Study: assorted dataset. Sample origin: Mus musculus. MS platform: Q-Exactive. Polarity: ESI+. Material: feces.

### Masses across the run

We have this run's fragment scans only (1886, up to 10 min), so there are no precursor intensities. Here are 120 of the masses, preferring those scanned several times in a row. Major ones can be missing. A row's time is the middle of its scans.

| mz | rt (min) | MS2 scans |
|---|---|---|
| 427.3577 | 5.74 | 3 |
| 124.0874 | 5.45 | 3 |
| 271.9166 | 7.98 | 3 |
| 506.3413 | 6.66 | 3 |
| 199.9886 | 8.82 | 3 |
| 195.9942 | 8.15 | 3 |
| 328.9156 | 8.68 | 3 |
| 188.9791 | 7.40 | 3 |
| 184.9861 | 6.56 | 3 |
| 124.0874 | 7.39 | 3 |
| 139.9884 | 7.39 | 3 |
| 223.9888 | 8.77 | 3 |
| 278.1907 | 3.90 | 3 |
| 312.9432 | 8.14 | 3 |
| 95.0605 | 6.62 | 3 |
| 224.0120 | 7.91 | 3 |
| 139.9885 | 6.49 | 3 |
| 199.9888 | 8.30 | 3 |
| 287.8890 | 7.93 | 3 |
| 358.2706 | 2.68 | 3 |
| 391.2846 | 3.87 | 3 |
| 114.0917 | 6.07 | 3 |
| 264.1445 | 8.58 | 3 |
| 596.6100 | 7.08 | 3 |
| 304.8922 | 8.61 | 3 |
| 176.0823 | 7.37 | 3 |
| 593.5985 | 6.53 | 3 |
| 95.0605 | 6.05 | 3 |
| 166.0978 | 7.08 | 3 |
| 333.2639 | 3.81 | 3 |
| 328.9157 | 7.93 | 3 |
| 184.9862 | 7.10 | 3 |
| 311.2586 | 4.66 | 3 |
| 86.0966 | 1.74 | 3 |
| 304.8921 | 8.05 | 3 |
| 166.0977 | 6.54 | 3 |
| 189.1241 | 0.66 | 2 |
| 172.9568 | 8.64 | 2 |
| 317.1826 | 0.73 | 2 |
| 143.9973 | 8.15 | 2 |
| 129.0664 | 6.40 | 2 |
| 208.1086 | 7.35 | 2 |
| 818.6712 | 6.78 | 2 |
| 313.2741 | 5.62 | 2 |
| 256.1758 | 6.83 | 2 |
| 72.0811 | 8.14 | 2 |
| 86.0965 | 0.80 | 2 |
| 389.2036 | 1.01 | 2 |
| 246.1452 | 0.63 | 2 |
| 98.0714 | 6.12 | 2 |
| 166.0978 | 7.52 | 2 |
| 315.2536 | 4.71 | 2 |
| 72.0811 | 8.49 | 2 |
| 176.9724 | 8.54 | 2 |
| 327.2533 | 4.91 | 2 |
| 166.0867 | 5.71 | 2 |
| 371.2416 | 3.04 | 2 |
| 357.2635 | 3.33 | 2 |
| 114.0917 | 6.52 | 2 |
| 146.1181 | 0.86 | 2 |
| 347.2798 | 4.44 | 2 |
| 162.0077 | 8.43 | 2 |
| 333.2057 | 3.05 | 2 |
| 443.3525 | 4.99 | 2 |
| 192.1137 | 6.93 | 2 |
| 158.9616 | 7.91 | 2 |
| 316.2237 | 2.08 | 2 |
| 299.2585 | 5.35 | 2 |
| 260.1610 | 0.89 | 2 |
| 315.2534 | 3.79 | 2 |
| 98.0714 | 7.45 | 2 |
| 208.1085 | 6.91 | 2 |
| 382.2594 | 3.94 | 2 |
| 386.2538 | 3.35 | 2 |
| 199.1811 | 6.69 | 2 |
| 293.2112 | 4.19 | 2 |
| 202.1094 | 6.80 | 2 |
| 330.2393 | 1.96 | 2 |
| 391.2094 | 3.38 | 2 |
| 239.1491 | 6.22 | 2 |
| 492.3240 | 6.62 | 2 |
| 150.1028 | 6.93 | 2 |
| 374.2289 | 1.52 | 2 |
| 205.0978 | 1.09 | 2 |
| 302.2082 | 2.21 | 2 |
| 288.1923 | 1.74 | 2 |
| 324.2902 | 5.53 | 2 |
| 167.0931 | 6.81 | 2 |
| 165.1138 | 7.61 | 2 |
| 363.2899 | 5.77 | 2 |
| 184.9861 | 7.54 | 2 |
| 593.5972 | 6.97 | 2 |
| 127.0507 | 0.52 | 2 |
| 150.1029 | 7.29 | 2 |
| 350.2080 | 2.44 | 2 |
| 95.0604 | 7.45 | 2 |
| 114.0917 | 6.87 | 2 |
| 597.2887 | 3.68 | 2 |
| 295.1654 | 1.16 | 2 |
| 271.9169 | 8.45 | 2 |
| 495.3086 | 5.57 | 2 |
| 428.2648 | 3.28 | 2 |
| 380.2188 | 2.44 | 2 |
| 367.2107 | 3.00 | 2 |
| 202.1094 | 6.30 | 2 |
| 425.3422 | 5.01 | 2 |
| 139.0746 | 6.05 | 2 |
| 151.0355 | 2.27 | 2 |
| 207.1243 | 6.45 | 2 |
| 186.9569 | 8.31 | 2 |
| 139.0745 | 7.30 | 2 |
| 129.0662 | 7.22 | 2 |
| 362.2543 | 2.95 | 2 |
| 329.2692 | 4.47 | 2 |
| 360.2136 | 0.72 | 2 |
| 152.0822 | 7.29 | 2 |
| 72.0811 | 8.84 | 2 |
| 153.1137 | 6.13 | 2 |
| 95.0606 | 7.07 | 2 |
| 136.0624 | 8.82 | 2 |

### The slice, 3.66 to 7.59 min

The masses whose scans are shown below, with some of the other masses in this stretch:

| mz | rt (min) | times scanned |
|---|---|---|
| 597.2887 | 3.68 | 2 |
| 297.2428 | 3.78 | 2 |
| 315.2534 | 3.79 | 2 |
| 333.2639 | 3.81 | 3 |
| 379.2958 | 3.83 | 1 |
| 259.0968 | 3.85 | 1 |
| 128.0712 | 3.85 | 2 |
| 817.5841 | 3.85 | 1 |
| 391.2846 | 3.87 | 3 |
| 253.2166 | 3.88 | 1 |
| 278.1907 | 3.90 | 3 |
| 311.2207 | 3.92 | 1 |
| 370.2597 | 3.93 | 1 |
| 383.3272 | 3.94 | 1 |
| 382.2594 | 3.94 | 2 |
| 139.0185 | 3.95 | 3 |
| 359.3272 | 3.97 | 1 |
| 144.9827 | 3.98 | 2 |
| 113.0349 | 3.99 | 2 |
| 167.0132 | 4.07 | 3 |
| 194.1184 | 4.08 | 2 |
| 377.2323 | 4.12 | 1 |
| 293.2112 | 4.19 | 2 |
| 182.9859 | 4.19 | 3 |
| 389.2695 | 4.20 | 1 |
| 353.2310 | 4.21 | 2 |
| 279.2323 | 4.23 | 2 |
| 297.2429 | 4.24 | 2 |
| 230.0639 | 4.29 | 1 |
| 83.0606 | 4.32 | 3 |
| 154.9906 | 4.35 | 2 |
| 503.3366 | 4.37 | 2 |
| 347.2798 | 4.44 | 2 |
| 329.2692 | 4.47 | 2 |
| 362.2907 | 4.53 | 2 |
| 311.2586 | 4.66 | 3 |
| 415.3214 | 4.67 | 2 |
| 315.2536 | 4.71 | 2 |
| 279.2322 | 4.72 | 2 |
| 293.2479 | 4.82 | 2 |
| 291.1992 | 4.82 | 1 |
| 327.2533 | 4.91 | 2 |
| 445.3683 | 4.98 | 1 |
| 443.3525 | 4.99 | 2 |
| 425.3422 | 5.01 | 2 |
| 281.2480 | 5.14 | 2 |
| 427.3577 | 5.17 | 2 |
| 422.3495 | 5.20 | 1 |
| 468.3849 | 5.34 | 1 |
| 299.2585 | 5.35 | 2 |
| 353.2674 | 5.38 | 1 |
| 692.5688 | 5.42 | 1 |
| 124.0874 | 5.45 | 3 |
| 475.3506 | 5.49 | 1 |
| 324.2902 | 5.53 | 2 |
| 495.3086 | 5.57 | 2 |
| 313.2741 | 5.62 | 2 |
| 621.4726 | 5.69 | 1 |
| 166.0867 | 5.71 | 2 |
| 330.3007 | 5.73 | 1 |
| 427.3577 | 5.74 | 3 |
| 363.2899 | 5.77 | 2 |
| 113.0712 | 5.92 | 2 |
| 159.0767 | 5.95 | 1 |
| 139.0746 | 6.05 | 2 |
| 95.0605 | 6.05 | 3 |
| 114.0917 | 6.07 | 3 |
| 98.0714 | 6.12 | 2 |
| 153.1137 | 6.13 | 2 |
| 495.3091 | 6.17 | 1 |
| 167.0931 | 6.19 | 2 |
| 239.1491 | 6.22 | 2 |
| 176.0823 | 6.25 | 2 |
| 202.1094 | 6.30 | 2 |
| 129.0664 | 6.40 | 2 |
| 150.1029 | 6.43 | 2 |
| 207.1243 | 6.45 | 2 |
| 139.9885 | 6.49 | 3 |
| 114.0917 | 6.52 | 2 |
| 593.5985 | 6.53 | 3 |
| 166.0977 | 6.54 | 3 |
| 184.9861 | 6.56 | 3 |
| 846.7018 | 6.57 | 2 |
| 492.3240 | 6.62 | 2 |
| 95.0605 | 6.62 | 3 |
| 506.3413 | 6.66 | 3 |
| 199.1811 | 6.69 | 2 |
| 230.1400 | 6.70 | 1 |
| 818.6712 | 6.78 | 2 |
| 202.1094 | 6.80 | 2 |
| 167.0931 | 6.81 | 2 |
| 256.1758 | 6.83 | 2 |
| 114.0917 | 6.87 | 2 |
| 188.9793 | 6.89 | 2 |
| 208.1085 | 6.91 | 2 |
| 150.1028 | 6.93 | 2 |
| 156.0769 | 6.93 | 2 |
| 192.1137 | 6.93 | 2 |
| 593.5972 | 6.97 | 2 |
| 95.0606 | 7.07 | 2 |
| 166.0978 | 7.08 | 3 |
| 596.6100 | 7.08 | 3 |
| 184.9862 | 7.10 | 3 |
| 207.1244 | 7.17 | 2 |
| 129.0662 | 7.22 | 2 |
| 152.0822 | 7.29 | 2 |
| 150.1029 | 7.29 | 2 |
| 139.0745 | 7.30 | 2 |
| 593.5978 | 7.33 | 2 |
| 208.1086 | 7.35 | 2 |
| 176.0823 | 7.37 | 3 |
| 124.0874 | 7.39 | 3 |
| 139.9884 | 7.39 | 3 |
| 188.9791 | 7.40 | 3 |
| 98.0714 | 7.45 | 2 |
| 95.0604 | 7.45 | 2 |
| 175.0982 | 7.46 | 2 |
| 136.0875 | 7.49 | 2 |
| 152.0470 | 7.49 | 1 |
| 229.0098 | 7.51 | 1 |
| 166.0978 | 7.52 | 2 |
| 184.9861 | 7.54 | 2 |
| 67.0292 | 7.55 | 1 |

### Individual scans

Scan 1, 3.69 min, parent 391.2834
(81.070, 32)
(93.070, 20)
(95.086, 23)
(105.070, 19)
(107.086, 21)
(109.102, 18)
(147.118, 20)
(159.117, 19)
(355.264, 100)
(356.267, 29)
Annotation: C24H40O5, seen as [M+H-H2O]+. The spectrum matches cholic acid, CC(CCC(=O)O)C1CCC2C3C(O)CC4CC(O)CCC4(C)C3CC(O)C12C (MSI level 2). (Steroids and steroid derivatives)

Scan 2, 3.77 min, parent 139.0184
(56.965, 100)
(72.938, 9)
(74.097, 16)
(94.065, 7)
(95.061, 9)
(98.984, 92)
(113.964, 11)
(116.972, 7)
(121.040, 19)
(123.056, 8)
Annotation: Reads as inorganic or metal-containing ion. This scan alone may not settle the call.

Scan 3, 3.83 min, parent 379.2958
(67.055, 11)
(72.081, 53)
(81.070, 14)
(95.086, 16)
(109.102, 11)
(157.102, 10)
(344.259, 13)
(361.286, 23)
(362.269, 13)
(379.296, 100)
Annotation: Likely formula C22H38N2O3 ([M+H]+, ion C22H39N2O3+).

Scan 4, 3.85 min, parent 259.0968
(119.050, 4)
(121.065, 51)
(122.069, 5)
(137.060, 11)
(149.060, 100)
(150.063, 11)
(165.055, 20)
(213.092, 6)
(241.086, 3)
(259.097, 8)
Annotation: Best structure, with high confidence: O-Desmethylangolensin, CC(C(=O)c1ccc(O)cc1O)c1ccc(O)cc1 (C15H14O4, [M+H]+). Class: Stilbenes.
Possible structures for C15H14O4 [M+H]+ (probability):
O-Desmethylangolensin, CC(C(=O)c1ccc(O)cc1O)c1ccc(O)cc1 0.97
other 0.03

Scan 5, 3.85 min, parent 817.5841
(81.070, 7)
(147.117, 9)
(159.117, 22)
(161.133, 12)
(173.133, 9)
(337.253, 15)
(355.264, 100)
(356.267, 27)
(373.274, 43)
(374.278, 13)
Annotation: Elutes with scan 1, and together they fit one molecule, C24H40O5, as [M+H-H2O]+ there and [2M+H]+ here. So this ion is probably C48H81O10+.

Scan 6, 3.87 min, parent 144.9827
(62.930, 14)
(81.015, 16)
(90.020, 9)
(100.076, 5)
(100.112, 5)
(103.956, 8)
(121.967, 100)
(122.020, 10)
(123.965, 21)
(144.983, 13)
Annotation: Reads as inorganic or metal-containing ion. This scan alone may not settle the call.

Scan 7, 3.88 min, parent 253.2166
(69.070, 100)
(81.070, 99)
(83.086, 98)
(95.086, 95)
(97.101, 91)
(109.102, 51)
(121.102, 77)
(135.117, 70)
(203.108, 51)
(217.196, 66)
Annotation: The ion is C16H29O2+. Class: Fatty Acyls.

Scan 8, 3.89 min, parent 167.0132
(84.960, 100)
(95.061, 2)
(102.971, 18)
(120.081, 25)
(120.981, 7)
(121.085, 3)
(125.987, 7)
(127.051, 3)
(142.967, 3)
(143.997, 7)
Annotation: Likely calcium adduct ion: CaC5H7N2O2+.

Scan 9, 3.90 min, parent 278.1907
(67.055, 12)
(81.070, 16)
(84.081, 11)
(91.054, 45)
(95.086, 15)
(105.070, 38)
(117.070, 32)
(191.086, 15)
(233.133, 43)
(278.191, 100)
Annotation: Formula C20H23N, ion [M+H]+. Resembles Amitriptyline (CN(C)CCC=C1c2ccccc2CCc2ccccc21) but not peak for peak; possibly an isomer. (Dibenzocycloheptenes)

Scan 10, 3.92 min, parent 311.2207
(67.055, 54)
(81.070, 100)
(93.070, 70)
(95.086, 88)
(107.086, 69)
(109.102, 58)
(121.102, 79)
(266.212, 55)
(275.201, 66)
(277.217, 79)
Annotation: The ion is C18H31O4+.

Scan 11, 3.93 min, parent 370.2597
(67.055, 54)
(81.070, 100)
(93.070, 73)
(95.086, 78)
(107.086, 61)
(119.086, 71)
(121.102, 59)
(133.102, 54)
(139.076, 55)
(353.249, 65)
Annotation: The ion is C20H36NO5+.

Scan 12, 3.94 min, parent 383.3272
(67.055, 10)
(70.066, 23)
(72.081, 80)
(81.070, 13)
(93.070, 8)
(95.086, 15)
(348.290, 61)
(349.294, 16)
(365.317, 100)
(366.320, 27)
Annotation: Likely formula C22H42N2O3 ([M+H]+, ion C22H43N2O3+).

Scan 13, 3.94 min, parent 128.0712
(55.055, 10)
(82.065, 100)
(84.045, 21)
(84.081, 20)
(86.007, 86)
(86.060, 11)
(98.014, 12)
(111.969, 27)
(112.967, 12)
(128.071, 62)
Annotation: Neutral losses: C2H2O to 86.060, CO2 to 84.081, CH2O2 to 82.065. Fragments: 84.045 C4H6NO+, 82.065 C5H8N+. Tentative composition C6H10NO2+.

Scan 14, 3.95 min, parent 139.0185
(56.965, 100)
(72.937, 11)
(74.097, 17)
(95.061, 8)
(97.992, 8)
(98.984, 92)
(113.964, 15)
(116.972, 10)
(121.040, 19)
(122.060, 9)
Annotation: Reads as inorganic or metal-containing ion. This scan alone may not settle the call.

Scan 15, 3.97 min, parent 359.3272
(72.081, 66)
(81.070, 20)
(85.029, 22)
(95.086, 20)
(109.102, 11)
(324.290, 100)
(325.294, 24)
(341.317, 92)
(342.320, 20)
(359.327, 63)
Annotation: Assigned ions: 341.317 C20H41N2O2+, 324.290 C20H38NO2+, 95.086 C7H11+, 85.029 C4H5O2+, 81.070 C6H9+, 72.081 C4H10N+. Likely formula C20H42N2O3 ([M+H]+, ion C20H43N2O3+).
Possible structures for C20H42N2O3 [M+H]+ (probability):
NCCCCNC(=O)CCCCCCCCC(O)CCCCCCO (in silico) 0.09
NCCCCNC(=O)CCCCCCCC(O)CCCCCCCO (in silico) 0.07
other 0.84

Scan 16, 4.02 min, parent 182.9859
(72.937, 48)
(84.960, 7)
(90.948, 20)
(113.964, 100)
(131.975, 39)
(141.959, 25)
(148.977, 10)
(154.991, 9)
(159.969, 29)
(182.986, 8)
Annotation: Reads as inorganic or metal-containing ion.

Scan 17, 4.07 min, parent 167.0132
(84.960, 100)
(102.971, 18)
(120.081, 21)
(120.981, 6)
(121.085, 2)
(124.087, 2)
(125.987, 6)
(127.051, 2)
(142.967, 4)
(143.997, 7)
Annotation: Likely calcium adduct ion: CaC5H7N2O2+.

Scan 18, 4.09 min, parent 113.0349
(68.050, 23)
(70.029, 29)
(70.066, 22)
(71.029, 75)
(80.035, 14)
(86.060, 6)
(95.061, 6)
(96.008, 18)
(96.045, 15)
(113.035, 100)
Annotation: Neutral losses: NH3 to 96.008, HNCO to 70.029. Fragments: 96.008 C4H2NO2+, 70.029 C3H4NO+. The ion is C4H5N2O2+.

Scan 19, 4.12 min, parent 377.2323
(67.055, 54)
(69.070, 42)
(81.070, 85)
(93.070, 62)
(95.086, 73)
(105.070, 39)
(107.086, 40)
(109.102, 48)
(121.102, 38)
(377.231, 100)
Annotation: By mass alone: 109.102 C8H13+, 95.086 C7H11+, 93.070 C7H9+, 81.070 C6H9+, 67.055 C5H7+.

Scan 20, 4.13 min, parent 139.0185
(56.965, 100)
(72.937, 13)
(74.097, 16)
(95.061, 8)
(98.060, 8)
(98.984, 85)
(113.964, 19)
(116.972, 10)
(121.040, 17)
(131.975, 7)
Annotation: Unknown.

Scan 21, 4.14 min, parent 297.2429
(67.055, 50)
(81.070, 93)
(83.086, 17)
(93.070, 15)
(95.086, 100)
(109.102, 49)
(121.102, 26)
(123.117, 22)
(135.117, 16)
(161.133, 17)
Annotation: Fragment formulas: 95.086 C7H11+, 81.070 C6H9+. Tentatively the lipid FA 18:1;O2 (C18H34O4, [M+H-H2O]+).

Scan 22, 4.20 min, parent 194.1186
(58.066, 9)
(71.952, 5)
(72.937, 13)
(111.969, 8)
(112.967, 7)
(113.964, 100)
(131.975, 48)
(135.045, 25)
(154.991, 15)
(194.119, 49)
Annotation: Neutral losses: C3H9N to 135.045. Tentative composition C11H16NO2+. This scan alone may not settle the call. Much of the strong signal is not assigned to this ion.

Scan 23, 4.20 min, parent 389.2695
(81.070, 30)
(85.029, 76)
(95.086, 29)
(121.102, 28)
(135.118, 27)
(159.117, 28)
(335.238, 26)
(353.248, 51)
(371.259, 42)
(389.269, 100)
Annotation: Neutral losses: H2O to 371.259, 2 H2O to 353.248, 3 H2O to 335.238. The ion is C24H37O4+. Class: Steroids and steroid derivatives.

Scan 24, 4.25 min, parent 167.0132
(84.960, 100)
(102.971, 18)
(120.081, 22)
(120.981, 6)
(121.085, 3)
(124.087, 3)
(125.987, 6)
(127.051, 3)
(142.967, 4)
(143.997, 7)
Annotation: Likely calcium adduct ion: CaC5H7N2O2+.

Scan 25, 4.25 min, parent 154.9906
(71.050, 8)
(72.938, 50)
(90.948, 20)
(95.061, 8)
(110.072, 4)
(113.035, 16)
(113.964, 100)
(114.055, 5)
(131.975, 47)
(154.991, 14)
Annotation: Reads as inorganic or metal-containing ion.

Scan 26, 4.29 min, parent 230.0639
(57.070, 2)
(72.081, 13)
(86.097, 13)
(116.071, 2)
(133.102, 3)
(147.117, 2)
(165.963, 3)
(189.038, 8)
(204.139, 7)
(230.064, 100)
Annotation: By mass alone: 116.071 C5H10NO2+, 72.081 C4H10N+. Ranked ion formulas (unconfirmed): C13H12NOS+ 0.37.

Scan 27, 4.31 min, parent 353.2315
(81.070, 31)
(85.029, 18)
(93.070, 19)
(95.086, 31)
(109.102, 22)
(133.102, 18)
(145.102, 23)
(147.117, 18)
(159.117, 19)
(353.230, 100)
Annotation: Tentatively the lipid FA 18:1;O3 (C18H34O5, [M+Na]+). This scan alone may not settle the call.

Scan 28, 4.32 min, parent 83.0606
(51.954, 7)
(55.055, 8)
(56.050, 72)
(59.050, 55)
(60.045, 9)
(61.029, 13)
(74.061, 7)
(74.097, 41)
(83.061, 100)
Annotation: Neutral losses: HCN to 56.050. [M+H]+ of C4H6N2; best candidate, uncertain: Fomepizole, Cc1cn[nH]c1.

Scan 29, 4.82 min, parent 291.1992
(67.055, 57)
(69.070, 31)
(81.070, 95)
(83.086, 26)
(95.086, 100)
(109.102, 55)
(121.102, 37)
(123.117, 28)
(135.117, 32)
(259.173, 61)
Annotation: Neutral losses: CH4O to 259.173. Ranked ion formulas (unconfirmed): C15H31O3S+ 0.68. The first would be C15H30O3S as [M+H]+. Under C15H31O3S+: peaks explained: 259.173 C14H27O2S+, 95.086 C7H11+, 81.070 C6H9+, 67.055 C5H7+.

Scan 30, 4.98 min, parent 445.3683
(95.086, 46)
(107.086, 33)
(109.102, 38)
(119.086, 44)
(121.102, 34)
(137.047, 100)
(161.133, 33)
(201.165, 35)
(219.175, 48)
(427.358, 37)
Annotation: Neutral losses: H2O to 427.358. Peaks explained: 427.358 C29H47O2+, 219.175 C15H23O+, 201.165 C15H21+, 119.086 C9H11+, 109.102 C8H13+, 95.086 C7H11+. Likely formula C29H48O3 ([M+H]+, ion C29H49O3+).

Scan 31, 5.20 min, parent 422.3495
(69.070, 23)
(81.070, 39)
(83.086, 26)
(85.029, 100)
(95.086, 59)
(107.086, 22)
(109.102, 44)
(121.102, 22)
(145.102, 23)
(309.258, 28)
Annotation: By mass alone: 109.102 C8H13+, 95.086 C7H11+, 85.029 C4H5O2+, 83.086 C6H11+, 81.070 C6H9+. Ranked ion formulas (unconfirmed): C22H48NO6+ 0.25.

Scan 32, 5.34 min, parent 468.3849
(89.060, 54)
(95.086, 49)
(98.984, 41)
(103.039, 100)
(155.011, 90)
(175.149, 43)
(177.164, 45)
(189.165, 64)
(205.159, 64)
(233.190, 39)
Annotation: The ion is C31H50NO2+. This ion alone may not settle the call.

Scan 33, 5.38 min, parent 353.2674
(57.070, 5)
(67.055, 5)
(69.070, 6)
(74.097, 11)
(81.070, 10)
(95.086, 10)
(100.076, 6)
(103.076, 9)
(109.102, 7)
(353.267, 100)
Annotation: By mass alone: 109.102 C8H13+, 103.076 C5H11O2+, 95.086 C7H11+, 81.070 C6H9+, 74.097 C4H12N+.

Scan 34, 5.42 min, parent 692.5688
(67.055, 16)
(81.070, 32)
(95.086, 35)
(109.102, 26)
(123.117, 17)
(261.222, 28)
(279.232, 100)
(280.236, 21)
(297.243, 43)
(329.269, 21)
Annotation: Tentative composition C38H78NO9+.

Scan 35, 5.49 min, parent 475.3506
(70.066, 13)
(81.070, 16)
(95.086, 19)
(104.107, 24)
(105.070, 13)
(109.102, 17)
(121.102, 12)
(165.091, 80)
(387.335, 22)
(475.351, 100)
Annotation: By mass alone: 109.102 C8H13+, 105.070 C8H9+, 104.107 C5H14NO+, 95.086 C7H11+, 81.070 C6H9+. Often a marker: 104.107 (choline); isomers are possible. Ranked ion formulas (unconfirmed): C23H47N4O6+ 0.21.

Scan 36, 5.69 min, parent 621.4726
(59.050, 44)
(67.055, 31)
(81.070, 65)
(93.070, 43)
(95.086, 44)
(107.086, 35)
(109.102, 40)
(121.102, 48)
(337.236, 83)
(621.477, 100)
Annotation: By mass alone: 121.102 C9H13+, 95.086 C7H11+, 93.070 C7H9+, 81.070 C6H9+, 59.050 C3H7O+.

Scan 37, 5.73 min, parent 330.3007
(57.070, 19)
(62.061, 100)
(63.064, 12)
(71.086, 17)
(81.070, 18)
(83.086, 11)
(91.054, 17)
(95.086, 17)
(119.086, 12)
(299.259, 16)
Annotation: The ion is C19H40NO3+.

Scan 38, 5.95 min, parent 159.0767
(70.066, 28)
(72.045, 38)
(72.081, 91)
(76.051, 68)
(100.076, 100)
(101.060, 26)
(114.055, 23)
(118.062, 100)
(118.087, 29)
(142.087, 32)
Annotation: Neutral losses: CH3NO to 114.055. Fragment formulas: 100.076 C5H10NO+, 72.081 C4H10N+, 72.045 C3H6NO+, 70.066 C4H8N+. Likely formula C6H10N2O3 ([M+H]+, ion C6H11N2O3+).

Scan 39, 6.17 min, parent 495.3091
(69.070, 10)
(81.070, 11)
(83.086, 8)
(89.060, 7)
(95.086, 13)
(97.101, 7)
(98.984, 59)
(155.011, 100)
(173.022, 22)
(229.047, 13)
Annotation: Fragment formulas: 173.022 C3H10O6P+, 155.011 C3H8O5P+, 98.984 H4O4P+. Likely formula C24H47O8P ([M+H]+, ion C24H48O8P+). Class: Glycerophospholipids.

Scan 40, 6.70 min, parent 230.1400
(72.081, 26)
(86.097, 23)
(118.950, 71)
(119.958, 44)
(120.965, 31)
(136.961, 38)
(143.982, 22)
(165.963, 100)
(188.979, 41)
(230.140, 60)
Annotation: Tentative composition C12H16N5+. This spectrum alone may not be enough to confirm it. Much of the strong signal is not assigned to this ion.

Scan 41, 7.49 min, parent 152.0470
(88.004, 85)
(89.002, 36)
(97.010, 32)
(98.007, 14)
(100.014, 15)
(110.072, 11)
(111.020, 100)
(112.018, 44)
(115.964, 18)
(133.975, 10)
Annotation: No annotation.

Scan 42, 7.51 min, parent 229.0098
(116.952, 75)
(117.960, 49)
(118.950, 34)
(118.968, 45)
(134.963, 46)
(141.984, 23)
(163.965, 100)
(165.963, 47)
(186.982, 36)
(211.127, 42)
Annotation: Reads as inorganic or metal-containing ion.

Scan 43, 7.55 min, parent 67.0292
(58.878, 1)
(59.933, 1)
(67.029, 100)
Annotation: Tentative composition C3H3N2+. Possibly formed in the source.

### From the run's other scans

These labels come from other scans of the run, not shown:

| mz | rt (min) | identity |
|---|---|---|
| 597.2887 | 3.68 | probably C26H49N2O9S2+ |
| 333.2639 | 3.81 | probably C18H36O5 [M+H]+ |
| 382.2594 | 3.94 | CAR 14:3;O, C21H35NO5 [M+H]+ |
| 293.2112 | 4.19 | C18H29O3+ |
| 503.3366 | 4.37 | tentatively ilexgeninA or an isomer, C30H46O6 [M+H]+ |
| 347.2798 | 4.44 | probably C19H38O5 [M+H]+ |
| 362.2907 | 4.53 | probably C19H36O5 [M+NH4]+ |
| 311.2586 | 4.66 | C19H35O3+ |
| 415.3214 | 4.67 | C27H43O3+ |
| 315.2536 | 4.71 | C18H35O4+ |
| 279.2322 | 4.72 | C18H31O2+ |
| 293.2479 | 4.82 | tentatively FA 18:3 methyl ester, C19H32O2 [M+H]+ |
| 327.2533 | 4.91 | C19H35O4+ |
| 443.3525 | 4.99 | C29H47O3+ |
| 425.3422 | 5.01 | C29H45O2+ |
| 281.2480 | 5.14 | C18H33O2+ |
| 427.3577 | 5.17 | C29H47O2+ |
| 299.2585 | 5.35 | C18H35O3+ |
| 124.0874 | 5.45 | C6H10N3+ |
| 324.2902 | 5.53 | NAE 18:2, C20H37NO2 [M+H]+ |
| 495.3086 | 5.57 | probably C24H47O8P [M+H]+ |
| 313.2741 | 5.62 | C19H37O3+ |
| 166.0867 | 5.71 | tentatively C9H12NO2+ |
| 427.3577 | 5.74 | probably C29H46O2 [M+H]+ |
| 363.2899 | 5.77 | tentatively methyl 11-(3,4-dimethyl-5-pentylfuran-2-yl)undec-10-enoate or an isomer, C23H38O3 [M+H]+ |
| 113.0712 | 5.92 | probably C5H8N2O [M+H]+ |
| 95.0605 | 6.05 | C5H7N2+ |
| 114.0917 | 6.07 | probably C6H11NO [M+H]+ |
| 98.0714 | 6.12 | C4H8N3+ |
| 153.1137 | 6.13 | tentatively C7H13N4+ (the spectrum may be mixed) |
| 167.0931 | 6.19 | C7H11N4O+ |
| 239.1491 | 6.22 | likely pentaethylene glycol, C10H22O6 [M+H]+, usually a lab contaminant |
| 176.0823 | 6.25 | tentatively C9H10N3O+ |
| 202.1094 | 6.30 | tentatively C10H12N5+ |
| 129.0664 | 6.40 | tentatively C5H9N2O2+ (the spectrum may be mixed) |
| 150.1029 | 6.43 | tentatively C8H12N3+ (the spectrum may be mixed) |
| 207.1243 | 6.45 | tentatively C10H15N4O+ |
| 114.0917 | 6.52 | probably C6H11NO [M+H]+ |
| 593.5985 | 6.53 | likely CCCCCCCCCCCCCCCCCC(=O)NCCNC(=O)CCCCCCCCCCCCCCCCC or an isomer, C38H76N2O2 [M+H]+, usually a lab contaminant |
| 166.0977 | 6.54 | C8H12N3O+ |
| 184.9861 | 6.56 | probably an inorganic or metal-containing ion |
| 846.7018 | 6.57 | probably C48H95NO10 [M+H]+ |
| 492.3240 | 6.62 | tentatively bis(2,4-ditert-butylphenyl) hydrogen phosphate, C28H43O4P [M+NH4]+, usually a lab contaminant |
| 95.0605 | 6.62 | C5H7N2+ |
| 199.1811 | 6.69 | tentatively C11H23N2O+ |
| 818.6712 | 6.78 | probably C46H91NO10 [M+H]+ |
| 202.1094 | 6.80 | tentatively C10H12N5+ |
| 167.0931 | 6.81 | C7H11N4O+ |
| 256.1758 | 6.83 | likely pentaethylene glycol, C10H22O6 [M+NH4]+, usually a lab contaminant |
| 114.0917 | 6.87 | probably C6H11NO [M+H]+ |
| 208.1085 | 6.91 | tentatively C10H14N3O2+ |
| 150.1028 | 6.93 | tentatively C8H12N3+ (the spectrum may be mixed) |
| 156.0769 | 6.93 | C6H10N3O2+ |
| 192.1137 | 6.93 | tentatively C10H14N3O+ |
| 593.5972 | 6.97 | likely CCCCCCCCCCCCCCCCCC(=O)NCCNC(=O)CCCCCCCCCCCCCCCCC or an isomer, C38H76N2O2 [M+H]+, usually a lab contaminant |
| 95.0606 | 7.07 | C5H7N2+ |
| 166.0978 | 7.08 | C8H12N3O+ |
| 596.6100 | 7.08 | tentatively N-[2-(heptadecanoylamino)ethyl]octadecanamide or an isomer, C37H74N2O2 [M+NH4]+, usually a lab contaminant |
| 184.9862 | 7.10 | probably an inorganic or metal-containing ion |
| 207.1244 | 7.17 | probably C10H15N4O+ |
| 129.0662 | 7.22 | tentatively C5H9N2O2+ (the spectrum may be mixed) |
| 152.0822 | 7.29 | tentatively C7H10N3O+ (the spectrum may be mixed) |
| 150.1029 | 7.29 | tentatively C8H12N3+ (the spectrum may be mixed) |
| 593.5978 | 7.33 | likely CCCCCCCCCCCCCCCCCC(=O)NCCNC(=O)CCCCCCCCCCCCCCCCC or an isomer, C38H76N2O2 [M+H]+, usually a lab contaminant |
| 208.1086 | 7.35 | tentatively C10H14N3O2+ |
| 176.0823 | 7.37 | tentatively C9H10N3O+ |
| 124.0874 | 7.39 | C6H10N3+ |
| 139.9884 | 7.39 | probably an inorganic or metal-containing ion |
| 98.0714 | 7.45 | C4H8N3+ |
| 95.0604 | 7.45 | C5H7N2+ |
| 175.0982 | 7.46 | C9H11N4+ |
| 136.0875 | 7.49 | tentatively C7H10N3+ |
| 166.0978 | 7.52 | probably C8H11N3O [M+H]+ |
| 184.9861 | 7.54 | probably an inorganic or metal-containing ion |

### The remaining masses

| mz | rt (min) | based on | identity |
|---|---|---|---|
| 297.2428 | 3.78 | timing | probably [M+H-2H2O]+ of the molecule that gives 333.2639 (C18H36O5) |
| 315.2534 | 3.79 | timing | probably [M+H-H2O]+ of the molecule that gives 333.2639 (C18H36O5) |
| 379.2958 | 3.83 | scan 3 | probably C22H38N2O3 [M+H]+ |
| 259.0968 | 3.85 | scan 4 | O-Desmethylangolensin, C15H14O4 [M+H]+ |
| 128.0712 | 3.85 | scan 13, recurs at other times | tentatively C6H10NO2+ (perhaps background, or a peak's tail) |
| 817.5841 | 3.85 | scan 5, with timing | probably [2M+H]+ of the molecule that gives 391.2846 (putatively cholic acid) |
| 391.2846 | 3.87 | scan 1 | putatively cholic acid, C24H40O5 [M+H-H2O]+ |
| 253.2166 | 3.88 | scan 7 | C16H29O2+ |
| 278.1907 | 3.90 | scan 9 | tentatively Amitriptyline or an isomer, C20H23N [M+H]+ |
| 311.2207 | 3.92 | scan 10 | C18H31O4+ |
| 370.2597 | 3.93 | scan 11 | C20H36NO5+ |
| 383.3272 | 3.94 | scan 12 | probably C22H42N2O3 [M+H]+ |
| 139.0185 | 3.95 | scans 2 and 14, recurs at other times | probably an inorganic or metal-containing ion (perhaps background, or a peak's tail) |
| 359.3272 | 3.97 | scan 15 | probably C20H42N2O3 [M+H]+ |
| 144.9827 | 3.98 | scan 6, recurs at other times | probably an inorganic or metal-containing ion (perhaps background, or a peak's tail) |
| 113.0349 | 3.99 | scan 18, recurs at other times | probably C4H5N2O2+ (perhaps background, or a peak's tail) |
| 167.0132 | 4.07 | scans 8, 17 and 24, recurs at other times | probably a calcium adduct ion (perhaps background, or a peak's tail) |
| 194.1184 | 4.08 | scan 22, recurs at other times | tentatively C11H16NO2+ (the spectrum may be mixed) (perhaps background, or a peak's tail) |
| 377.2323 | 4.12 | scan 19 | not assigned |
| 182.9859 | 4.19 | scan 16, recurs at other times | probably an inorganic or metal-containing ion (perhaps background, or a peak's tail) |
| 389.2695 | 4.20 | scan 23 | C24H37O4+ |
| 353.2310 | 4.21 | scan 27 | tentatively FA 18:1;O3, C18H34O5 [M+Na]+ |
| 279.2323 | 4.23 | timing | probably [M+H-2H2O]+ of the molecule that gives 297.2429 (tentatively FA 18:1;O2) |
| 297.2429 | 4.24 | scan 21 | tentatively FA 18:1;O2, C18H34O4 [M+H-H2O]+ |
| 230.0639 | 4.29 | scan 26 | not assigned |
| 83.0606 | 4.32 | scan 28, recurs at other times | tentatively Fomepizole, C4H6N2 [M+H]+ (perhaps background, or a peak's tail) |
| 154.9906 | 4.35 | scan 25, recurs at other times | probably an inorganic or metal-containing ion (perhaps background, or a peak's tail) |
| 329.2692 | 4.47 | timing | probably [M+H-H2O]+ of the molecule that gives 347.2798 (C19H38O5) |
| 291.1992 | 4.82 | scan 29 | not assigned |
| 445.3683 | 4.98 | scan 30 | probably C29H48O3 [M+H]+ |
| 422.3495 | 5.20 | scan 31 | not assigned |
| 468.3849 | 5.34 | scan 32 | probably C31H50NO2+ |
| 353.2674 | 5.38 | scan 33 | not assigned |
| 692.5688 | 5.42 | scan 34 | tentatively C38H78NO9+ |
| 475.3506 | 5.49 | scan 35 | not assigned |
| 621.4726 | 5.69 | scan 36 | not assigned |
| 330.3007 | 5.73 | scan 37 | C19H40NO3+ |
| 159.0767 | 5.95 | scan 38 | probably C6H10N2O3 [M+H]+ |
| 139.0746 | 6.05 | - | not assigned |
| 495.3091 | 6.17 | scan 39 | probably C24H47O8P [M+H]+ |
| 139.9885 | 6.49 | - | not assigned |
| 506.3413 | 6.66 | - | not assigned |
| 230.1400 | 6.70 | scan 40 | tentatively C12H16N5+ (the spectrum may be mixed) |
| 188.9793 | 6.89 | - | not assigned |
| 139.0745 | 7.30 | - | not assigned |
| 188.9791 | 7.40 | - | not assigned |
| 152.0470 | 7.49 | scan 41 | not assigned |
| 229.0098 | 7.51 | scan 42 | probably an inorganic or metal-containing ion |
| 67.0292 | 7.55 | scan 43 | tentatively C3H3N2+ |

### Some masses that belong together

- At 3.81 min, 3 masses probably come from one molecule, C18H36O5: 333.2639 [M+H]+, 315.2534 [M+H-H2O]+ and 297.2428 [M+H-2H2O]+.
- At 3.87 min, 2 masses probably come from one molecule, putatively cholic acid (C24H40O5): 391.2846 [M+H-H2O]+ and 817.5841 [2M+H]+.
- At 4.24 min, 2 masses probably come from one molecule, tentatively FA 18:1;O2 (C18H34O4): 297.2429 [M+H-H2O]+ and 279.2323 [M+H-2H2O]+.
- At 4.44 min, 2 masses probably come from one molecule, C19H38O5: 347.2798 [M+H]+ and 329.2692 [M+H-H2O]+.